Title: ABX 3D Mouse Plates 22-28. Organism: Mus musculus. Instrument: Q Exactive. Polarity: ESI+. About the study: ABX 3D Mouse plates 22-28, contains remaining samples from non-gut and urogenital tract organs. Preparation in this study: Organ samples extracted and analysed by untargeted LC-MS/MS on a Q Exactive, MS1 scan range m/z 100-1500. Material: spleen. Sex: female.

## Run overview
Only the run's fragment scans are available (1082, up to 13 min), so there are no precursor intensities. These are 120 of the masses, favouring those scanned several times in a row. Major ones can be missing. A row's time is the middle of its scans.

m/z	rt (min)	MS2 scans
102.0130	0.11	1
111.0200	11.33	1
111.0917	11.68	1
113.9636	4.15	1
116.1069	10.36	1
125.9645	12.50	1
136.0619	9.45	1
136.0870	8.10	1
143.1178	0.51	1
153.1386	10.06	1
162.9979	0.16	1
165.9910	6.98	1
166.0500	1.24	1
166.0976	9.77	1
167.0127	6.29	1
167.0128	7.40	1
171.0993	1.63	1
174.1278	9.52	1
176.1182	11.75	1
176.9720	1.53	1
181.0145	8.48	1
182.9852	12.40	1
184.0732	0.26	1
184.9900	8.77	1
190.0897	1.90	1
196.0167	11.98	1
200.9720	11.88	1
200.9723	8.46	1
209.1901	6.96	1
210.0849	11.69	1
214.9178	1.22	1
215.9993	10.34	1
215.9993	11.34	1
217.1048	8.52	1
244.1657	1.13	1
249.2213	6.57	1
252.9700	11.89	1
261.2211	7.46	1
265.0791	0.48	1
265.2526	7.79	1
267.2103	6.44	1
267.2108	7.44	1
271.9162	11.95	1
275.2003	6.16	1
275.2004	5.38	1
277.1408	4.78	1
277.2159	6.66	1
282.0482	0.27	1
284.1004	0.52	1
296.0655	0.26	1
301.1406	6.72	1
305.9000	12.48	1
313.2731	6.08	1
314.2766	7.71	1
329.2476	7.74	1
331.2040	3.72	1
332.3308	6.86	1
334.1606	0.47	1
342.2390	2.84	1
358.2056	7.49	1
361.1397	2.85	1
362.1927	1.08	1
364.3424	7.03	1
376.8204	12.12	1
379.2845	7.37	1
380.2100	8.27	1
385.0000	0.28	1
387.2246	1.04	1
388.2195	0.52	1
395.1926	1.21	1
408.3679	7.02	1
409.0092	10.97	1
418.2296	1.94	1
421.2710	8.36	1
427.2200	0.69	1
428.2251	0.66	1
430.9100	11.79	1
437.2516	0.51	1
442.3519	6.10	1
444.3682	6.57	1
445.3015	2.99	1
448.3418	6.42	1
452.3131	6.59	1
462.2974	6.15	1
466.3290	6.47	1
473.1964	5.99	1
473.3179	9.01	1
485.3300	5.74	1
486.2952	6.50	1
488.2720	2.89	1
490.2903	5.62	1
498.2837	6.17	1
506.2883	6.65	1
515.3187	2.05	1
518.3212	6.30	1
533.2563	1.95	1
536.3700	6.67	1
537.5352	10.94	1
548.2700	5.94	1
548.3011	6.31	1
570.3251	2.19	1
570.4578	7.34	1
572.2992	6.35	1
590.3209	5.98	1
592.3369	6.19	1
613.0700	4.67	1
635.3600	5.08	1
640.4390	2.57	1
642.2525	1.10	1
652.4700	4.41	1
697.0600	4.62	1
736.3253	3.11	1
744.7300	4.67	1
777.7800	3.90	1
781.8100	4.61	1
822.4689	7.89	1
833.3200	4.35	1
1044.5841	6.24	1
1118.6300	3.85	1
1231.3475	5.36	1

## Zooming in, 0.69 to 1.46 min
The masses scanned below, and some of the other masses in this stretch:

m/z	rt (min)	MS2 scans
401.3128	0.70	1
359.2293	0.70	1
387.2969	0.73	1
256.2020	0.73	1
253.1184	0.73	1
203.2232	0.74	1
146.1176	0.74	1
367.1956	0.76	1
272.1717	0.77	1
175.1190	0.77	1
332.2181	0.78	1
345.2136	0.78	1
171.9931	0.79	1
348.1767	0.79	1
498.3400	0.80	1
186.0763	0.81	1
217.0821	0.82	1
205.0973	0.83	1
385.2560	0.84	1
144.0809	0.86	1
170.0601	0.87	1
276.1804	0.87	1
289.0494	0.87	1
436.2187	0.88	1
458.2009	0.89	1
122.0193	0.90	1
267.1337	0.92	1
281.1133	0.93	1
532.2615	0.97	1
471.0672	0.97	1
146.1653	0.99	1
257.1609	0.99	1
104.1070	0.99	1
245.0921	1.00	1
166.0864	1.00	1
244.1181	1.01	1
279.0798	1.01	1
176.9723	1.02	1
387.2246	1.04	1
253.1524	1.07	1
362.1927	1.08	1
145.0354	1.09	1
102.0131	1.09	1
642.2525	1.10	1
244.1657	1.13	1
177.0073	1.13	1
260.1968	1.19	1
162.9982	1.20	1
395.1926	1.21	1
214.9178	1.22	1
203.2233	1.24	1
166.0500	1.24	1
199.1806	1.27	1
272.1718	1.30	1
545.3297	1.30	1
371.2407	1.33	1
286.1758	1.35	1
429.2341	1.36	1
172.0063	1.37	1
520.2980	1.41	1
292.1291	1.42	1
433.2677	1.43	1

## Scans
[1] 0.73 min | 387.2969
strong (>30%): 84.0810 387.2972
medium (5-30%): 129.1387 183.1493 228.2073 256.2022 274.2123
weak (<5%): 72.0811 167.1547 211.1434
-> Assigned product ions: 274.2123 C13H28N3O3+, 256.2022 C13H26N3O2+, 228.2073 C12H26N3O+, 183.1493 C10H19N2O+, 129.1387 C7H17N2+, 84.0810 C5H10N+. C19H39N4O4+; most likely C19H38N4O4 as [M+H]+. No structure assigned. Confidence 0.98. Class: Carboxylic acids and derivatives.

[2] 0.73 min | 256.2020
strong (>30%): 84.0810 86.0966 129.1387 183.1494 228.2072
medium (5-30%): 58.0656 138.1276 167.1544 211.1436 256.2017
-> Precursor loses CO to 228.2072. Fragments: 228.2072 C12H26N3O+, 183.1494 C10H19N2O+, 138.1276 C9H16N+, 129.1387 C7H17N2+, 86.0966 C5H12N+, 84.0810 C5H10N+. Best ion formula, uncertain: C13H26N3O2+. Confidence 0.71.

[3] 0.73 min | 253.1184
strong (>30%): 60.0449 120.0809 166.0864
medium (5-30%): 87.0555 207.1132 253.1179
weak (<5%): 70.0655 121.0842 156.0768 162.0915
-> Assigned product ions: 207.1132 C11H15N2O2+, 166.0864 C9H12NO2+, 120.0809 C8H10N+, 60.0449 C2H6NO+. [M+H]+, C12H16N2O4, C(N)(CO)C(=O)NC(Cc1ccccc1)C(=O)O, Ser-phe [level 2]. (Organic acids and derivatives / Carboxylic acids and derivatives)

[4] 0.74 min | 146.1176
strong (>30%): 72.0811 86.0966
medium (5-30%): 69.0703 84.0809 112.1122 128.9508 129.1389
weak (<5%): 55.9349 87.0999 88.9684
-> Fragments: 86.0966 C5H12N+, 72.0811 C4H10N+. The ion is C7H16NO2+. Confidence 1.00.

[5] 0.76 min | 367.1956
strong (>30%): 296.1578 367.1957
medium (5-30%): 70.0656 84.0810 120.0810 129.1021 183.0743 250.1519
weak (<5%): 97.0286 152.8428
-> C15H28N4NaO5+; most likely C15H28N4O5 as [M+Na]+. No structure assigned. Confidence 0.92. Class: Polypeptides. Another ion of the same compound would help confirm this.

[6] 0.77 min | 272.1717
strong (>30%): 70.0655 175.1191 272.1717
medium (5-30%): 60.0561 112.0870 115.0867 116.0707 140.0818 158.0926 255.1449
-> Diagnostic: 70.0655 pyrrolinium (proline/pyrrolidine immonium). Tentative: Prolylarginine (C11H21N5O3, [M+H]+), N=C(N)NCCCC(NC(=O)C1CCCN1)C(=O)O, or a close isomer. Class: Carboxylic acids and derivatives.

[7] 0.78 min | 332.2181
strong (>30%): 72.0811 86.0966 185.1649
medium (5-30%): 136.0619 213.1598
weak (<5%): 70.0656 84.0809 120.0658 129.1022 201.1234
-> Fragment formulas: 213.1598 C11H21N2O2+, 201.1234 C9H17N2O3+, 185.1649 C10H21N2O+, 86.0966 C5H12N+, 72.0811 C4H10N+, 70.0656 C4H8N+. C15H30N3O5+; most likely C15H29N3O5 as [M+H]+. No structure assigned. Confidence 0.98.
Ranked candidates for C15H29N3O5 [M+H]+:
  Leu-Val-Thr, CC(C)CC(N)C(=O)NC(C(=O)NC(C(=O)O)C(C)O)C(C)C, p=0.09
  Ile-Val-Thr, CCC(C)C(N)C(=O)NC(C(=O)NC(C(=O)O)C(C)O)C(C)C, p=0.03
  something else, p=0.88

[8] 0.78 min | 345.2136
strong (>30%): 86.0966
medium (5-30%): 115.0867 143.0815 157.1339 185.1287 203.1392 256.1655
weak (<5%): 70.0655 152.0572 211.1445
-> Elutes with scan 5, and the two masses fit one molecule, C15H28N4O5, as [M+Na]+ there and [M+H]+ here. That would make the ion C15H29N4O5+.
Ranked candidates for C15H28N4O5 [M+H]+:
  CC(C)CC(NC(=O)C(C)NC(=O)C(C)N)C(=O)NC(C)C(=O)O (in silico), p=0.13
  CCC(C)C(NC(=O)C(C)NC(=O)C(C)N)C(=O)NC(C)C(=O)O (in silico), p=0.07
  something else, p=0.80

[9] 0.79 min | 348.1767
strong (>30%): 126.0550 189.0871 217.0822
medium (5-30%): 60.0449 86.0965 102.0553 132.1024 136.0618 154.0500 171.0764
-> Fragments: 217.0822 C8H13N2O5+, 189.0871 C7H13N2O4+, 126.0550 C6H8NO2+. C14H26N3O7+; most likely C14H25N3O7 as [M+H]+. No structure assigned. Confidence 0.98. Class: Carboxylic acids and derivatives.
Ranked candidates for C14H25N3O7 [M+H]+:
  Ser-Glu-Leu, CC(C)CC(NC(=O)C(CCC(=O)O)NC(=O)C(N)CO)C(=O)O, p=0.24
  Ser-Glu-Ile, CCC(C)C(NC(=O)C(CCC(=O)O)NC(=O)C(N)CO)C(=O)O, p=0.07
  something else, p=0.69

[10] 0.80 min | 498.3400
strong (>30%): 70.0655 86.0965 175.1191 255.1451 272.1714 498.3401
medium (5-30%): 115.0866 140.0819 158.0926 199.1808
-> Assigned product ions: 255.1451 C11H19N4O3+, 175.1191 C6H15N4O2+, 86.0965 C5H12N+, 70.0655 C4H8N+. The ion is C23H44N7O5+. Confidence 1.00. Class: Polypeptides.

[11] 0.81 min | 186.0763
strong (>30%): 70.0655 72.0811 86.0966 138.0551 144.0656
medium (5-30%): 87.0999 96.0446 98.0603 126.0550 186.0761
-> Precursor loses C2H2O to 144.0656, C2H4O2 to 126.0550. Fragment formulas: 138.0551 C7H8NO2+, 86.0966 C5H12N+, 72.0811 C4H10N+. Tentatively N-acetylglucosamine, CC(=O)NC1C(O)OC(CO)C(O)C1O (C8H15NO6, [M+H-2H2O]+). Confidence 0.59.
Ranked candidates:
  N-acetylglucosamine, CC(=O)NC1C(O)OC(CO)C(O)C1O as [M+H-2H2O]+, p=0.59
  CC(=O)NC1C2OCC(O2)C(O)C1O as [M+H-H2O]+, p=0.06
  N-Acetyl-D-Mannosamine, CC(=O)NC(C=O)C(O)C(O)C(O)CO as [M+H-2H2O]+, p=0.04
  CC(=O)NC1=CC(O)C(CO)OC1O as [M+H-H2O]+, p=0.04
  something else, p=0.27

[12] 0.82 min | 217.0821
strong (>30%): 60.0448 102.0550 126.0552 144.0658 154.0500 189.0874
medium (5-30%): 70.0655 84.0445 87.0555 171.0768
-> Assigned product ions: 126.0552 C6H8NO2+, 60.0448 C2H6NO+. The ion is C8H13N2O5+. May be an in-source fragment. Confidence 0.94.

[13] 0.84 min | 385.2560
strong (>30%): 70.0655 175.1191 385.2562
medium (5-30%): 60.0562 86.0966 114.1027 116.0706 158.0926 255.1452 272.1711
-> Characteristic ions: 70.0655 pyrrolinium (proline/pyrrolidine immonium). Level 2: C17H32N6O4 | [M+H]+ | CCC(C)C(N)C(=O)N1CCCC1C(=O)NC(CCCN=C(N)N)C(=O)O No standard was run, so an isomer is possible.

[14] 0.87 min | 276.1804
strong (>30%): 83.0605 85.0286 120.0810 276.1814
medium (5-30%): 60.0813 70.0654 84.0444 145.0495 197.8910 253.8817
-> Assigned ions: 145.0495 C6H9O4+, 120.0810 C8H10N+, 85.0286 C4H5O2+, 60.0813 C3H10N+. Tentatively the lipid CAR 6:0;O (C13H25NO5, [M+H]+). Confidence 0.54.

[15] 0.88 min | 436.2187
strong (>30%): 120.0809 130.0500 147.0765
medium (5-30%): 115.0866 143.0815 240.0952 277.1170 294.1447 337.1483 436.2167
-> Assigned product ions: 147.0765 C5H11N2O3+, 120.0809 C8H10N+. C20H30N5O6+; most likely C20H29N5O6 as [M+H]+. No structure assigned. Confidence 0.98. Class: Polypeptides.
Ranked candidates for C20H29N5O6 [M+H]+:
  CC(N)C(=O)NC(C)C(=O)NC(Cc1ccccc1)C(=O)NC(CCC(N)=O)C(=O)O (in silico), p=0.20
  something else, p=0.80

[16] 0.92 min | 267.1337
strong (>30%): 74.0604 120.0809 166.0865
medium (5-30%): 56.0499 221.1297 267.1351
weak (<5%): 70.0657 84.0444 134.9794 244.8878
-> Neutral formula C13H18N2O4 ([M+H]+); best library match H-Thr-Phe-OH, SMILES CC(O)C(N)C(=O)NC(Cc1ccccc1)C(=O)O. Compound class: Carboxylic acids and derivatives.

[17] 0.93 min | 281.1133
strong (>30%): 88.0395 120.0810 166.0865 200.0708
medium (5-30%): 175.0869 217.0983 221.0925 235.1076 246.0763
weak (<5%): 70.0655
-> Fragments: 166.0865 C9H12NO2+, 120.0810 C8H10N+. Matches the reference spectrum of Asp-Phe. Formula C13H16N2O5, ion [M+H]+, structure NC(CC(=O)O)C(O)=NC(Cc1ccccc1)C(=O)O. Class: Organic acids and derivatives > Carboxylic acids and derivatives.

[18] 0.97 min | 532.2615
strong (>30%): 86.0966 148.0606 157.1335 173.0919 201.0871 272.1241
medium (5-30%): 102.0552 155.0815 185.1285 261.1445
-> Fragments: 272.1241 C11H18N3O5+, 201.0871 C8H13N2O4+. C22H38N5O10+; most likely C22H37N5O10 as [M+H]+. No structure assigned. Confidence 0.88.

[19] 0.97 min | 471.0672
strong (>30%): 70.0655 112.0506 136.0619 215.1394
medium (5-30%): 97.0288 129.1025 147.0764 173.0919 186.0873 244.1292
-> Fragments with one fitting formula: 147.0764 C5H11N2O3+, 136.0619 C5H6N5+, 129.1025 C6H13N2O+, 112.0506 C4H6N3O+, 70.0655 C4H8N+.

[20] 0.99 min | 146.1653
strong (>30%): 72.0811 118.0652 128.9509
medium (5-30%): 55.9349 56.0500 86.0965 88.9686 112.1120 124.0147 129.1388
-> Precursor loses NH3 to 129.1388. Fragment formulas: 129.1388 C7H17N2+, 86.0965 C5H12N+, 72.0811 C4H10N+, 56.0500 C3H6N+. Likely spermidine, NCCCCNCCCN (C7H19N3, [M+H]+). Some main peaks are unassigned, so the spectrum may be mixed.

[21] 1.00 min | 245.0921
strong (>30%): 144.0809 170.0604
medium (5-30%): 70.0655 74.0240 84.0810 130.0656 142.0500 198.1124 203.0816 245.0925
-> Precursor loses C2H2O to 203.0816, C2H5NO2 to 170.0604. Best ion formula, uncertain: C13H13N2O3+. The call may need more than this one scan. Confidence 0.66.

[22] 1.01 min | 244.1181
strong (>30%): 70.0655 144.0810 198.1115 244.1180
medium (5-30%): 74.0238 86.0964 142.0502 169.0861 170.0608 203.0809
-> Assigned ions: 144.0810 C10H10N+, 142.0502 C6H8NO3+, 70.0655 C4H8N+. C11H18NO5+; most likely C11H17NO5 as [M+H]+. No structure assigned. Confidence 0.71. Class: Carboxylic acids and derivatives.

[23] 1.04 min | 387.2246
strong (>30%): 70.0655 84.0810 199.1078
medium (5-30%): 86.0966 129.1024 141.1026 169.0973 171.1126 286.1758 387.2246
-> Assigned ions: 199.1078 C9H15N2O3+, 171.1126 C8H15N2O2+, 84.0810 C5H10N+, 70.0655 C4H8N+. C17H31N4O6+; most likely C17H30N4O6 as [M+H]+. No structure assigned. Confidence 0.96.
Ranked candidates for C17H30N4O6 [M+H]+:
  CC(NC(=O)C1CCCN1C(=O)C(N)C(C)O)C(=O)NC(C(=O)O)C(C)C (in silico), p=0.20
  something else, p=0.80

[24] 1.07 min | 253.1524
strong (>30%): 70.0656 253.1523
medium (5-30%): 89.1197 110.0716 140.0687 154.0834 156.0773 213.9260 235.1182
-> [M+Na]+ of C11H22N2O3; a weak lead is H-Ile-Val-OH, CCC(C)C(N)C(=O)NC(C(=O)O)C(C)C or something close to it. Confidence 0.59. Class: Carboxylic acids and derivatives. Another ion of the same compound would help confirm this.

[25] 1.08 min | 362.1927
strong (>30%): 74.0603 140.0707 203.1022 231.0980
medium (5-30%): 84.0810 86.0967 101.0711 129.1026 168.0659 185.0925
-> Fragments: 231.0980 C9H15N2O5+, 203.1022 C8H15N2O4+, 140.0707 C7H10NO2+, 129.1026 C6H13N2O+, 86.0967 C5H12N+, 74.0603 C3H8NO+. C15H28N3O7+; most likely C15H27N3O7 as [M+H]+. No structure assigned. Confidence 0.97. Class: Polypeptides.
Ranked candidates for C15H27N3O7 [M+H]+:
  Thr-Glu-Leu, CC(C)CC(NC(=O)C(CCC(=O)O)NC(=O)C(N)C(C)O)C(=O)O, p=0.25
  Thr-Glu-Ile, CCC(C)C(NC(=O)C(CCC(=O)O)NC(=O)C(N)C(C)O)C(=O)O, p=0.09
  something else, p=0.66

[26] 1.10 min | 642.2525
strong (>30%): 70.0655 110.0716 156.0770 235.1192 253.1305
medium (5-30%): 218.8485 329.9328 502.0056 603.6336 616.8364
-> Assigned ions: 253.1305 C11H17N4O3+, 235.1192 C11H15N4O2+, 156.0770 C6H10N3O2+, 110.0716 C5H8N3+, 70.0655 C4H8N+. C29H36N7O10+; most likely C29H35N7O10 as [M+H]+. No structure assigned. Confidence 0.96. Class: Polypeptides.
Ranked candidates for C29H35N7O10 [M+H]+:
  O=C(O)CC(NC(=O)C(Cc1ccc(O)cc1)NC(=O)C1CCC(=O)N1)C(=O)N1CCCC1C(=O)NC(Cc1cnc[nH]1)C(=O)O (in silico), p=0.15
  O=C(O)CC(NC(=O)C1CCC(=O)N1)C(=O)NC(Cc1ccc(O)cc1)C(=O)N1CCCC1C(=O)NC(Cc1cnc[nH]1)C(=O)O (in silico), p=0.08
  something else, p=0.77

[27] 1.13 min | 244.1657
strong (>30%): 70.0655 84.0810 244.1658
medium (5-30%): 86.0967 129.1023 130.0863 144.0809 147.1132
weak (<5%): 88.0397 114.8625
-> Assigned product ions: 84.0810 C5H10N+, 70.0655 C4H8N+. C11H22N3O3+; most likely C11H21N3O3 as [M+H]+. No structure assigned. Confidence 0.98. Class: Carboxylic acids and derivatives.
Ranked candidates for C11H21N3O3 [M+H]+:
  Lysylproline, NCCCCC(N)C(=O)N1CCCC1C(=O)O, p=0.08
  prolyllysine, NCCCCC(NC(=O)C1CCCN1)C(=O)O, p=0.08
  something else, p=0.84

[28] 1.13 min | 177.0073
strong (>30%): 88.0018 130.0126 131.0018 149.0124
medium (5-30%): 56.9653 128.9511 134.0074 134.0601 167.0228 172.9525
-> Likely metal adduct ion. Confidence 0.88.

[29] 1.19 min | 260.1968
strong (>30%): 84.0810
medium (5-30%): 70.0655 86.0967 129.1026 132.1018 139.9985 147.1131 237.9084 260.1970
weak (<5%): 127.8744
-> Assigned product ions: 147.1131 C6H15N2O2+, 132.1018 C6H14NO2+, 129.1026 C6H13N2O+, 86.0967 C5H12N+, 84.0810 C5H10N+, 70.0655 C4H8N+. C12H26N3O3+; most likely C12H25N3O3 as [M+H]+. No structure assigned. Confidence 0.96. Class: Carboxylic acids and derivatives.

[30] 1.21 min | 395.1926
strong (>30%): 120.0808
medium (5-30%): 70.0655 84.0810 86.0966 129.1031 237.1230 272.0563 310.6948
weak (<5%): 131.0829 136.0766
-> Fragments with one fitting formula: 120.0808 C8H10N+, 86.0966 C5H12N+, 84.0810 C5H10N+, 70.0655 C4H8N+.

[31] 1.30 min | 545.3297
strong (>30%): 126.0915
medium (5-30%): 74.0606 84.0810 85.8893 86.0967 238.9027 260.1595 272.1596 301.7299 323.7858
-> Fragments with one fitting formula: 126.0915 C7H12NO+, 86.0967 C5H12N+, 84.0810 C5H10N+, 74.0606 C3H8NO+.

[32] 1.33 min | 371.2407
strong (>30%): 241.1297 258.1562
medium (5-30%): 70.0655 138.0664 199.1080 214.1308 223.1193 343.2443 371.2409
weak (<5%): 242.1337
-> Fragments with one fitting formula: 138.0664 C6H8N3O+, 70.0655 C4H8N+.

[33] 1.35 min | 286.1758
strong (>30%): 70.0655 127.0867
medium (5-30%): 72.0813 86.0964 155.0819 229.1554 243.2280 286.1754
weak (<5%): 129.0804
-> Peaks explained: 127.0867 C6H11N2O+, 70.0655 C4H8N+. C13H24N3O4+; most likely C13H23N3O4 as [M+H]+. No structure assigned. Confidence 0.99.
Ranked candidates for C13H23N3O4 [M+H]+:
  Gly-Pro-Ile, CCC(C)C(NC(=O)C1CCCN1C(=O)CN)C(=O)O, p=0.16
  Gly-Pro-Leu, CC(C)CC(NC(=O)C1CCCN1C(=O)CN)C(=O)O, p=0.10
  something else, p=0.74

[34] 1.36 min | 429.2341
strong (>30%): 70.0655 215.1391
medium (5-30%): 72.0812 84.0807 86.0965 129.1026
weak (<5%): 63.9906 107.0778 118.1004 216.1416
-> Fragment formulas: 215.1391 C10H19N2O3+, 72.0812 C4H10N+, 70.0655 C4H8N+. C19H33N4O7+; most likely C19H32N4O7 as [M+H]+. No structure assigned. Confidence 0.97. Class: Polypeptides.
Ranked candidates for C19H32N4O7 [M+H]+:
  CC(C)C(N)C(=O)NC(CC(=O)O)C(=O)N1CCCC1C(=O)NC(C(=O)O)C(C)C (in silico), p=0.22
  something else, p=0.78

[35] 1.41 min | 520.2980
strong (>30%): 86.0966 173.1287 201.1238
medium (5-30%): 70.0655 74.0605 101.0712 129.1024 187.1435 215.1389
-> Fragments: 215.1389 C10H19N2O3+, 201.1238 C9H17N2O3+, 187.1435 C9H19N2O2+, 173.1287 C8H17N2O2+, 86.0966 C5H12N+, 70.0655 C4H8N+. Best ion formula, uncertain: C22H42N5O9+. Confidence 0.86.

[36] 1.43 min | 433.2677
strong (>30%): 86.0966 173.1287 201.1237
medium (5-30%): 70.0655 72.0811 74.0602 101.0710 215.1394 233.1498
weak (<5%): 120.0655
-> Assigned product ions: 233.1498 C10H21N2O4+, 215.1394 C10H19N2O3+, 201.1237 C9H17N2O3+, 173.1287 C8H17N2O2+, 86.0966 C5H12N+, 70.0655 C4H8N+. C19H37N4O7+; most likely C19H36N4O7 as [M+H]+. No structure assigned. Confidence 0.99.
Ranked candidates for C19H36N4O7 [M+H]+:
  CC(C)CC(NC(=O)C(NC(=O)C(N)C(C)O)C(C)C)C(=O)NC(C(=O)O)C(C)O (in silico), p=0.08
  CCC(C)C(NC(=O)C(NC(=O)C(N)C(C)O)C(C)C)C(=O)NC(C(=O)O)C(C)O (in silico), p=0.03
  something else, p=0.89

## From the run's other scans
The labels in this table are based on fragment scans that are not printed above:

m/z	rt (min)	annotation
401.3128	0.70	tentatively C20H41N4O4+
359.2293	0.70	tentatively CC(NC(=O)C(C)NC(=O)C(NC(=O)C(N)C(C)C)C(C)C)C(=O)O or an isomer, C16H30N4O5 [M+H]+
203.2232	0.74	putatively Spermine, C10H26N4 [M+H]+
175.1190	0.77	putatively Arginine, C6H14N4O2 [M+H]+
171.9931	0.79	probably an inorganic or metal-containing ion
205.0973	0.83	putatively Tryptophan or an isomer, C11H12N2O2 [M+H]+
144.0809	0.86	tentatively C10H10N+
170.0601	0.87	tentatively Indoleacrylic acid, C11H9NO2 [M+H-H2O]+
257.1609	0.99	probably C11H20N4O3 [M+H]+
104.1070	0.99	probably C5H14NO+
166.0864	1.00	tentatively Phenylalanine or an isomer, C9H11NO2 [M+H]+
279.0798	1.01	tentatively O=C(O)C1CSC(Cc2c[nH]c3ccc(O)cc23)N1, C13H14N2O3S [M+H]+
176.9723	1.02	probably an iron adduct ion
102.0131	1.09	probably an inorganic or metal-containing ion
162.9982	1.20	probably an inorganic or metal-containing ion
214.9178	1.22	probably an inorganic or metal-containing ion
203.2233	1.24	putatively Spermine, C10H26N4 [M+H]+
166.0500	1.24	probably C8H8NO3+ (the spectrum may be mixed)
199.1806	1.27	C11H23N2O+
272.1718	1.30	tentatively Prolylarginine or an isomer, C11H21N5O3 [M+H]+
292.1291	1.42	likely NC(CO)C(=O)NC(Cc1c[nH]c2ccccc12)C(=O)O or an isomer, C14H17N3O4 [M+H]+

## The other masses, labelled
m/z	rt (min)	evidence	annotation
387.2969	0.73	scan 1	probably C19H38N4O4 [M+H]+
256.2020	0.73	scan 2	tentatively C13H26N3O2+
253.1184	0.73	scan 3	putatively Ser-phe, C12H16N2O4 [M+H]+
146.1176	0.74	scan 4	C7H16NO2+
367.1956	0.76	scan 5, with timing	probably [M+Na]+ of the molecule that gives 345.2136 (C15H28N4O5)
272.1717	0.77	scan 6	tentatively Prolylarginine or an isomer, C11H21N5O3 [M+H]+
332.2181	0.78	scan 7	probably C15H29N3O5 [M+H]+
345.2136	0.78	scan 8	probably C15H28N4O5 [M+H]+
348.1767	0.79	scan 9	probably C14H25N3O7 [M+H]+
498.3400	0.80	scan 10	C23H44N7O5+
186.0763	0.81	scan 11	tentatively N-acetylglucosamine, C8H15NO6 [M+H-2H2O]+
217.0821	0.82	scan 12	C8H13N2O5+
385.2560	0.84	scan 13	putatively CCC(C)C(N)C(=O)N1CCCC1C(=O)NC(CCCN=C(N)N)C(=O)O or an isomer, C17H32N6O4 [M+H]+
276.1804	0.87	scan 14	tentatively CAR 6:0;O, C13H25NO5 [M+H]+
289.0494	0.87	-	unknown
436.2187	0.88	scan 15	probably C20H29N5O6 [M+H]+
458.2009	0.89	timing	probably [M+Na]+ of the molecule that gives 436.2187 (C20H29N5O6)
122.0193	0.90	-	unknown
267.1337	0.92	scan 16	putatively H-Thr-Phe-OH, C13H18N2O4 [M+H]+
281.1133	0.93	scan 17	putatively Asp-Phe, C13H16N2O5 [M+H]+
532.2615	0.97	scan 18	probably C22H37N5O10 [M+H]+
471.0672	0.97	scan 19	unknown
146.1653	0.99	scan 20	likely spermidine, C7H19N3 [M+H]+ (the spectrum may be mixed)
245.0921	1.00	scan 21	tentatively C13H13N2O3+
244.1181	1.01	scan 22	probably C11H17NO5 [M+H]+
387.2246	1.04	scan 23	probably C17H30N4O6 [M+H]+
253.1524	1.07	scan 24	tentatively H-Ile-Val-OH or an isomer, C11H22N2O3 [M+Na]+
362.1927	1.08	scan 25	probably C15H27N3O7 [M+H]+
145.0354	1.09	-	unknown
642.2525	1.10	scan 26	probably C29H35N7O10 [M+H]+
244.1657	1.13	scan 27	probably C11H21N3O3 [M+H]+
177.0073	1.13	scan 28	probably a metal adduct ion
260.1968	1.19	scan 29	probably C12H25N3O3 [M+H]+
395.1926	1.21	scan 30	unknown
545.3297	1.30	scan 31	unknown
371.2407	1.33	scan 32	unknown
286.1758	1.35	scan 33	probably C13H23N3O4 [M+H]+
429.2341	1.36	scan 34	probably C19H32N4O7 [M+H]+
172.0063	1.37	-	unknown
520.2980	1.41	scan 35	tentatively C22H42N5O9+
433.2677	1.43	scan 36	probably C19H36N4O7 [M+H]+

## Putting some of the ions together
- At 0.78 min, 2 masses probably come from one molecule, C15H28N4O5: 345.2136 [M+H]+ and 367.1956 [M+Na]+.
- At 0.88 min, 2 masses probably come from one molecule, C20H29N5O6: 436.2187 [M+H]+ and 458.2009 [M+Na]+.